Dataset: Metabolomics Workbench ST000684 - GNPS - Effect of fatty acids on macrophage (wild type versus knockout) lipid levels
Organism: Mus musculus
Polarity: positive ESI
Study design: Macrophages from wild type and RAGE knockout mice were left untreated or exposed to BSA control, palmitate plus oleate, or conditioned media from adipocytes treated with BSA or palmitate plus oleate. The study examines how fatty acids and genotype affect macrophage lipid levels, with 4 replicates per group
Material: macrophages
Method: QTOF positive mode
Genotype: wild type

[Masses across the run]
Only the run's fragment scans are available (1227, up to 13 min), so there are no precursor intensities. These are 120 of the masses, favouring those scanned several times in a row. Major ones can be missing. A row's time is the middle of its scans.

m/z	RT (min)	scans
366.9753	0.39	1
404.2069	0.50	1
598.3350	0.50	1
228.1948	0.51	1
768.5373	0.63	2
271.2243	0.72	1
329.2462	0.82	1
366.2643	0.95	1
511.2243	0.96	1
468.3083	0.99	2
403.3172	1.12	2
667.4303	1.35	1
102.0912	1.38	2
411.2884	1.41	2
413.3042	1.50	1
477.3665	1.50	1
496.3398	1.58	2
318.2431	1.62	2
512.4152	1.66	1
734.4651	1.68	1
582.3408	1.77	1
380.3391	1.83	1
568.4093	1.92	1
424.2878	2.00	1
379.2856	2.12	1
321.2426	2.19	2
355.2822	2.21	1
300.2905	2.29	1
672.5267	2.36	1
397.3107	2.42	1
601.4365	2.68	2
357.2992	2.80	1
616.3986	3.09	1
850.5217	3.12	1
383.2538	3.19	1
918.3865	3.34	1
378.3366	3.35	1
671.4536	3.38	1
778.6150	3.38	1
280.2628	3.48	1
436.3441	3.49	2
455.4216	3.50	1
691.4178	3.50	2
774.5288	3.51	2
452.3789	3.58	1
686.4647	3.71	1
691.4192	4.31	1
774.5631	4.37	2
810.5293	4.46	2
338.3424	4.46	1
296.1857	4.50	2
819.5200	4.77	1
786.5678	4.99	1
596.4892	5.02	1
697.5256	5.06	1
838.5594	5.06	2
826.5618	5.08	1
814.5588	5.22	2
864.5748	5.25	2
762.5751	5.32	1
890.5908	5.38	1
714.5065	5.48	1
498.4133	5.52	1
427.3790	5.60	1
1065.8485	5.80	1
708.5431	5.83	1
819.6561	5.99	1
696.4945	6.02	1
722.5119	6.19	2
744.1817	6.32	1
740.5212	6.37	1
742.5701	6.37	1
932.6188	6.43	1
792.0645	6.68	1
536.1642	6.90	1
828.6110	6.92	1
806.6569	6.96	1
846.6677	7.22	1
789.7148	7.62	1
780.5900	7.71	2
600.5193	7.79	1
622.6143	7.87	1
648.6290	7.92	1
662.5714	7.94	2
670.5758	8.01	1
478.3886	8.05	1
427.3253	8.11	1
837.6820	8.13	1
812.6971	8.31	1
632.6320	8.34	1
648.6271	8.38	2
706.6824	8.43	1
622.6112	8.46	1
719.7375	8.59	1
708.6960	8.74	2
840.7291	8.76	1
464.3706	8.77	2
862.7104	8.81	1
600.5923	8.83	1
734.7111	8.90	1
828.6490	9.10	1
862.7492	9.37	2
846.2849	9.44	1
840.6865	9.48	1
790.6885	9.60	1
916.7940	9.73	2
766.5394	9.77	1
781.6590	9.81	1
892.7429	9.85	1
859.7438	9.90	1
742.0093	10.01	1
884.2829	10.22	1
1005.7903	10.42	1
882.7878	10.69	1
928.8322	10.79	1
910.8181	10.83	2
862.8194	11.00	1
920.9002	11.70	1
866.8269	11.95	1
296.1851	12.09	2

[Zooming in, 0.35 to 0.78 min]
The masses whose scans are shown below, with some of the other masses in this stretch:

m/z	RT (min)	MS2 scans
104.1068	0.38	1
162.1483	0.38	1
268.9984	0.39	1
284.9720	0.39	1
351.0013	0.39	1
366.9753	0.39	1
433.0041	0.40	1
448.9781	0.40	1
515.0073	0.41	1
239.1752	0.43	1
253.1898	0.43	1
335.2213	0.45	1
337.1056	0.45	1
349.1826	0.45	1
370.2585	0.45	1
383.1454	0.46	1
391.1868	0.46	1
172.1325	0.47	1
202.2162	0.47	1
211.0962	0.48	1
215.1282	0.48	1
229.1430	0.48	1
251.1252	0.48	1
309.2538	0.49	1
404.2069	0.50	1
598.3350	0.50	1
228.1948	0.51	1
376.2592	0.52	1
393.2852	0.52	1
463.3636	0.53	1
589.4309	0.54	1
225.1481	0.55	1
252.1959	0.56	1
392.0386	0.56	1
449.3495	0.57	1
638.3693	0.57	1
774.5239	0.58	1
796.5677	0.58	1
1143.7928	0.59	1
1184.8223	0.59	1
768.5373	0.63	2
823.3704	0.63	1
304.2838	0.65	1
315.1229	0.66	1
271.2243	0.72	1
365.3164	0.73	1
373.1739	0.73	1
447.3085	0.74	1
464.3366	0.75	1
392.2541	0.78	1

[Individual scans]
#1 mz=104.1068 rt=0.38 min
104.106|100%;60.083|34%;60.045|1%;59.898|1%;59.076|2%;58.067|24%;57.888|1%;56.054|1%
Ion formula C5H14NO+; adduct and structure open. A better scan would help confirm this.

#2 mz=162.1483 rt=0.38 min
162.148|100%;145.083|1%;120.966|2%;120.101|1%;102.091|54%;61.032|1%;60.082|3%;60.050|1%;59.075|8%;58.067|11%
Ion formula C8H20NO2+; adduct and structure open. Estimated probability 0.99.
Peak formulas, by exact mass:
102.091 C5H12NO+
162.148 precursor
Possible structures for C8H20NO2 [M]+ (probability):
CCCOC(O)C[N+](C)(C)C (in silico), p=0.14
CC(C)OC(O)C[N+](C)(C)C (in silico), p=0.07
2,4-dihydroxypentyl(trimethyl)azanium, CC(O)CC(O)C[N+](C)(C)C, p=0.04
none of these, p=0.75

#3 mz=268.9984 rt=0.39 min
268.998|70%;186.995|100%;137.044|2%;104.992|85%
Likely salt cluster ion: C6H9O6Na4+. Estimated probability 0.97.

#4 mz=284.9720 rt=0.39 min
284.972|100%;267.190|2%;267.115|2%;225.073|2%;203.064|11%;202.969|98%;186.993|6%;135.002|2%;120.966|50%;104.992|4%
Reads as inorganic or metal-containing ion. Estimated probability 0.80.

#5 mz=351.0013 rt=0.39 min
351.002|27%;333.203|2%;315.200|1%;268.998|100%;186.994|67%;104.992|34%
Likely salt cluster ion: C8H12O8Na5+. Estimated probability 0.88.

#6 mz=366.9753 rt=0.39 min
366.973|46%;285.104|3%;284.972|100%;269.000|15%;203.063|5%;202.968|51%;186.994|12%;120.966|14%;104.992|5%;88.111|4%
Reads as inorganic or metal-containing ion. Estimated probability 0.80.

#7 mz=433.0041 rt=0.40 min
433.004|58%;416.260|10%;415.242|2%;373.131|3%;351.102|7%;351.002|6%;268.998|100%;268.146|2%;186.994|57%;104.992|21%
Likely salt cluster ion: C10H15O10Na6+. Estimated probability 0.83.

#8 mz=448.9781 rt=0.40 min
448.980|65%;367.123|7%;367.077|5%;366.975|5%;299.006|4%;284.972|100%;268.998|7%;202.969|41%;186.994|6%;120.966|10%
Reads as inorganic or metal-containing ion. Estimated probability 0.80.

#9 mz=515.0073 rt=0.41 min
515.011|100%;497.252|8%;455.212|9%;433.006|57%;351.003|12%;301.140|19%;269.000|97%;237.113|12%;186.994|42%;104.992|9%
Likely salt cluster ion: C12H18O12Na7+. Estimated probability 0.92.

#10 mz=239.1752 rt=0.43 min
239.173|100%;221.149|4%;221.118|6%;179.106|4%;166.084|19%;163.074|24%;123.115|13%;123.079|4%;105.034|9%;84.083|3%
Unassigned.

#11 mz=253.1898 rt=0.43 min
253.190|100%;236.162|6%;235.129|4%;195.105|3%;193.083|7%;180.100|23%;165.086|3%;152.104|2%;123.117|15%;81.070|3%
Ion formula C14H25N2O2+; adduct and structure open. A better scan would help confirm this.

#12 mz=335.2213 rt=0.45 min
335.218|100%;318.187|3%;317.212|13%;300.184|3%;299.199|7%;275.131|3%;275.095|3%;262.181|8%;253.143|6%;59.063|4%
Neutral losses: H2O to 317.212, H2O + NH3 to 300.184, 2 H2O to 299.199.

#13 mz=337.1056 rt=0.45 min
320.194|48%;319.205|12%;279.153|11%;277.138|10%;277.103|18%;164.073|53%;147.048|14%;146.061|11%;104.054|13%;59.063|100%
Tentative composition C18H18NaO5+. Another ion of the same compound would help confirm this.

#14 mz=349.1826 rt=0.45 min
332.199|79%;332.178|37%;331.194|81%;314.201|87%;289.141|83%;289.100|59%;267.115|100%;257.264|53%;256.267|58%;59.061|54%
Low-mass fragments fit 59.061 C2H7N2+.

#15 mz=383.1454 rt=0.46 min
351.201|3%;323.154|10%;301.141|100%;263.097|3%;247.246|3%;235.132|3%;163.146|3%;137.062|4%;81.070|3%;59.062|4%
Tentative composition C20H24NaO6+. Another ion of the same compound would help confirm this. Estimated probability 0.58.
Peak formulas, by exact mass:
301.141 C16H22NaO4+

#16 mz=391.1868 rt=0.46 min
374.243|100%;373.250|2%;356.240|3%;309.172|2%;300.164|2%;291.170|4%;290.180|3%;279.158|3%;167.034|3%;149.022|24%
Ion formula C20H32KO5+; adduct and structure open. Another ion of the same compound would help confirm this.

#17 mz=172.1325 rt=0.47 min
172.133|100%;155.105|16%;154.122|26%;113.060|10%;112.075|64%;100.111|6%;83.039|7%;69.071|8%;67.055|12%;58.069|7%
Ion formula C9H18NO2+; adduct and structure open. Estimated probability 0.99.
Peak formulas, by exact mass:
67.055 C5H7+
69.071 C5H9+
100.111 C6H14N+
112.075 C6H10NO+
113.060 C6H9O2+
154.122 C9H16NO+
155.105 C9H15O2+
172.133 precursor

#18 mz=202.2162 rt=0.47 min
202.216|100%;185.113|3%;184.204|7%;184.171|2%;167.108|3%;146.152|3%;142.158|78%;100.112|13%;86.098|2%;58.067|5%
Tentative composition C12H28NO+. The call may need more than this one scan. Estimated probability 0.83.
Peak formulas, by exact mass:
100.112 C6H14N+
142.158 C9H20N+
202.216 precursor
Possible structures for C12H27NO [M+H]+ (probability):
4-(dibutylamino)butan-2-ol, CCCCN(CCCC)CCC(C)O (in silico), p=0.12
none of these, p=0.88

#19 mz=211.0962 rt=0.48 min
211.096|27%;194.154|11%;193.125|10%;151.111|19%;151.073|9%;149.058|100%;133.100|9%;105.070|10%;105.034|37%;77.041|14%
Ion formula C11H15O4+; adduct and structure open.

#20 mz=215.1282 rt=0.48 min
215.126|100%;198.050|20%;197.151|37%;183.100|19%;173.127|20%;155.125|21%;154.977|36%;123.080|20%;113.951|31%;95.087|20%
Tentative composition C11H19O4+. A better scan would help confirm this.

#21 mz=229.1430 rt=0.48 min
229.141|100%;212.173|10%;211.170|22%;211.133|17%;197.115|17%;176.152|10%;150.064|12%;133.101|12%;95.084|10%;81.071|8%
Neutral losses: H2O to 211.133.

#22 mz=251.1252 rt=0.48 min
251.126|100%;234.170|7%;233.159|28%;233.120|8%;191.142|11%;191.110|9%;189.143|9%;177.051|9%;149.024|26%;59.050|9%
Tentative composition C12H20NaO4+.

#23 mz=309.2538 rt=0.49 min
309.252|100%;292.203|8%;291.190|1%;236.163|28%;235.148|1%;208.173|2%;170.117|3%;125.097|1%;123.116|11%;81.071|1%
Likely formula C18H32N2O2 ([M+H]+, ion C18H33N2O2+). A better scan would help confirm this. Estimated probability 0.89.
Peak formulas, by exact mass:
123.116 C9H15+
170.117 C9H16NO2+
236.163 C14H22NO2+
309.252 precursor

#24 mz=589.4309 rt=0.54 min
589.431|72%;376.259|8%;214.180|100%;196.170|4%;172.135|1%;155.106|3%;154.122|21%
Tentative formulas, best first: C33H57N4O5+, score 0.10.

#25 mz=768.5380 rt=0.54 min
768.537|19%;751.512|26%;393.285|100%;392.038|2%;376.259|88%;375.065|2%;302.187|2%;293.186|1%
Tentatively CC(C)(C)C(=O)Nc1cc(NC(=O)C(C)(C)C)cc(NC(=O)C(C)(C)C)c1 (C21H33N3O3, [2M+NH4]+). Estimated probability 0.65. Class: Benzene and substituted derivatives. Another ion of the same compound would help confirm this.
Peak formulas, by exact mass:
376.259 C21H34N3O3+
393.285 C21H37N4O3+
751.512 C42H67N6O6+
768.537 precursor

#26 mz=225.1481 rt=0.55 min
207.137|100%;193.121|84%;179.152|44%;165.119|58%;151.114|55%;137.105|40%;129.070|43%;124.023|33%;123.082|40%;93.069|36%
Neutral losses: H2O to 207.137. Low-mass fragments fit 93.069 C7H9+.

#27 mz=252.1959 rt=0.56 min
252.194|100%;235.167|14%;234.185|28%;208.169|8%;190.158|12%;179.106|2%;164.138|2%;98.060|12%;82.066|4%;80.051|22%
Ion formula C15H26NO2+; adduct and structure open. Estimated probability 0.99.
Peak formulas, by exact mass:
82.066 C5H8N+
98.060 C5H8NO+
179.106 C11H15O2+
190.158 C13H20N+
208.169 C13H22NO+
234.185 C15H24NO+
252.194 precursor

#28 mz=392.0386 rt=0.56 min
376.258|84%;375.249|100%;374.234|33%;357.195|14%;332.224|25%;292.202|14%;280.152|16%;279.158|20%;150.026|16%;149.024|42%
Unknown.

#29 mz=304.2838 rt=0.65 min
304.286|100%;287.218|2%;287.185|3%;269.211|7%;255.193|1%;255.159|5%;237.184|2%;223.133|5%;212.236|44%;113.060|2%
Tentative formulas, best first: C17H38NO3+, score 0.20.

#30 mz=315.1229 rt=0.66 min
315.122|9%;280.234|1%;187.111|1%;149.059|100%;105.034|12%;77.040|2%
[M+H]+ of C18H18O5, probably Diethylene glycol dibenzoate, O=C(OCCOCCOC(=O)c1ccccc1)c1ccccc1. Estimated probability 0.89.
Peak formulas, by exact mass:
105.034 C7H5O+ benzoyl
149.059 C9H9O2+ (*CCOC(=O)c1ccccc1)
315.122 precursor
Possible structures for C18H18O5 [M+H]+ (probability):
Diethylene glycol dibenzoate, O=C(OCCOCCOC(=O)c1ccccc1)c1ccccc1, p=0.89
none of these, p=0.11

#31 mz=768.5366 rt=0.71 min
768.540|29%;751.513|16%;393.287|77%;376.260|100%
Tentatively CC(C)(C)C(=O)Nc1cc(NC(=O)C(C)(C)C)cc(NC(=O)C(C)(C)C)c1 (C21H33N3O3, [2M+NH4]+). Another ion of the same compound would help confirm this. Estimated probability 0.55.
Peak formulas, by exact mass:
376.260 C21H34N3O3+
393.287 C21H37N4O3+
751.513 C42H67N6O6+
768.540 precursor

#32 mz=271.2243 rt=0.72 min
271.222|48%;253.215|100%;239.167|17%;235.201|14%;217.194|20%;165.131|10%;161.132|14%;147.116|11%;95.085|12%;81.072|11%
Tentative composition C16H31O3+. A better scan would help confirm this. Estimated probability 0.88.
Peak formulas, by exact mass:
95.085 C7H11+
147.116 C11H15+
217.194 C16H25+
253.215 C16H29O2+

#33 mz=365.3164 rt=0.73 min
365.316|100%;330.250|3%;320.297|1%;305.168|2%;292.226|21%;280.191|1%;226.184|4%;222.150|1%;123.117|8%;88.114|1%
Tentative composition C22H41N2O2+. A better scan would help confirm this. Estimated probability 0.77.
Peak formulas, by exact mass:
123.117 C9H15+
292.226 C18H30NO2+
365.316 precursor
Possible structures for C22H40N2O2 [M+H]+ (probability):
CC(C)C1C(=O)N(C2CC(C)(C)NC(C)(C)C2)C(=O)C1CCC(C)(C)C, p=0.08
CCC(C)(CC)C1C(=O)N(C2CC(C)(C)NC(C)(C)C2)C(=O)C1C(C)C, p=0.05
none of these, p=0.87

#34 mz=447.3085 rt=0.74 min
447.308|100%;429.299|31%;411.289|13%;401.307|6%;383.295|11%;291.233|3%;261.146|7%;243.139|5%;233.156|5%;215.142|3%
Tentative composition C27H43O5+. A better scan would help confirm this. Estimated probability 0.66.
Peak formulas, by exact mass:
215.142 C15H19O+
243.139 C16H19O2+
261.146 C16H21O3+
291.233 C19H31O2+
383.295 C26H39O2+
401.307 C26H41O3+
411.289 C27H39O3+
429.299 C27H41O4+
447.308 precursor

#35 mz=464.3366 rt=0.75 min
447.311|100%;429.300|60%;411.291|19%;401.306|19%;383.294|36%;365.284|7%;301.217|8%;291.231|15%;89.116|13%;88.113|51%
Ion formula C27H46NO5+; adduct and structure open. Estimated probability 0.93.
Peak formulas, by exact mass:
291.231 C19H31O2+
301.217 C20H29O2+
365.284 C26H37O+
383.294 C26H39O2+
401.306 C26H41O3+
411.291 C27H39O3+
429.300 C27H41O4+
447.311 C27H43O5+

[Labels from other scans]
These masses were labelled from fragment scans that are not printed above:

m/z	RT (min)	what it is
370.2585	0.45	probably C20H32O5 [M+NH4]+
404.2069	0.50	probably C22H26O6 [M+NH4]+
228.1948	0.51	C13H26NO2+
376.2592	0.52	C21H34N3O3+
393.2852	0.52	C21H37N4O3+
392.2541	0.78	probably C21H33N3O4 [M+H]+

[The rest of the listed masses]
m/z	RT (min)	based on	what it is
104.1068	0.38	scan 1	probably C5H14NO+
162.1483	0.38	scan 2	C8H20NO2+
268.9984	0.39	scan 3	probably a salt cluster ion
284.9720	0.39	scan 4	probably an inorganic or metal-containing ion
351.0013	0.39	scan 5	probably a salt cluster ion
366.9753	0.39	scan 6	probably an inorganic or metal-containing ion
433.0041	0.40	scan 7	probably a salt cluster ion
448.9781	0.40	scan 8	probably an inorganic or metal-containing ion
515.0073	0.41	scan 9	probably a salt cluster ion
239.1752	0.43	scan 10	no label
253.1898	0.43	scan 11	probably C14H25N2O2+
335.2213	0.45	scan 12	no label
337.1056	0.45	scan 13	tentatively C18H18NaO5+
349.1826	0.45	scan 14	no label
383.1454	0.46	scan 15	tentatively C20H24NaO6+
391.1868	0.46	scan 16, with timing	probably [M+K]+ of the molecule that gives 370.2585 (C20H32O5)
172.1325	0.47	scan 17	C9H18NO2+
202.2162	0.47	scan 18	tentatively C12H28NO+
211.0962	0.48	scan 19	probably C11H15O4+
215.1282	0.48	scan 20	tentatively C11H19O4+
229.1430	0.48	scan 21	no label
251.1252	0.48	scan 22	tentatively C12H20NaO4+
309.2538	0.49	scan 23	probably C18H32N2O2 [M+H]+
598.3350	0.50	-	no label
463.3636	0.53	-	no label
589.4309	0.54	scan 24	no label
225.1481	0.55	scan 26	no label
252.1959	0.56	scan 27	C15H26NO2+
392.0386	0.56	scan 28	no label
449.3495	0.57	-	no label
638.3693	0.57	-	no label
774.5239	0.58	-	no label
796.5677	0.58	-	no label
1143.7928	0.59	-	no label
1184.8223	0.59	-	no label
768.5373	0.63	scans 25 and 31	tentatively CC(C)(C)C(=O)Nc1cc(NC(=O)C(C)(C)C)cc(NC(=O)C(C)(C)C)c1, C21H33N3O3 [2M+NH4]+, usually a lab contaminant
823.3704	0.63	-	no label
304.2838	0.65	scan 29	no label
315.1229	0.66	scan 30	likely Diethylene glycol dibenzoate, C18H18O5 [M+H]+, usually a lab contaminant
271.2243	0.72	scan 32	tentatively C16H31O3+
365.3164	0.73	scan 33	tentatively C22H41N2O2+
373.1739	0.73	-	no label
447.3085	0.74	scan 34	tentatively C27H43O5+
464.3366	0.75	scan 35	C27H46NO5+

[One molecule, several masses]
- At 0.45 min, 2 masses probably come from one molecule, C20H32O5: 370.2585 [M+NH4]+ and 391.1868 [M+K]+.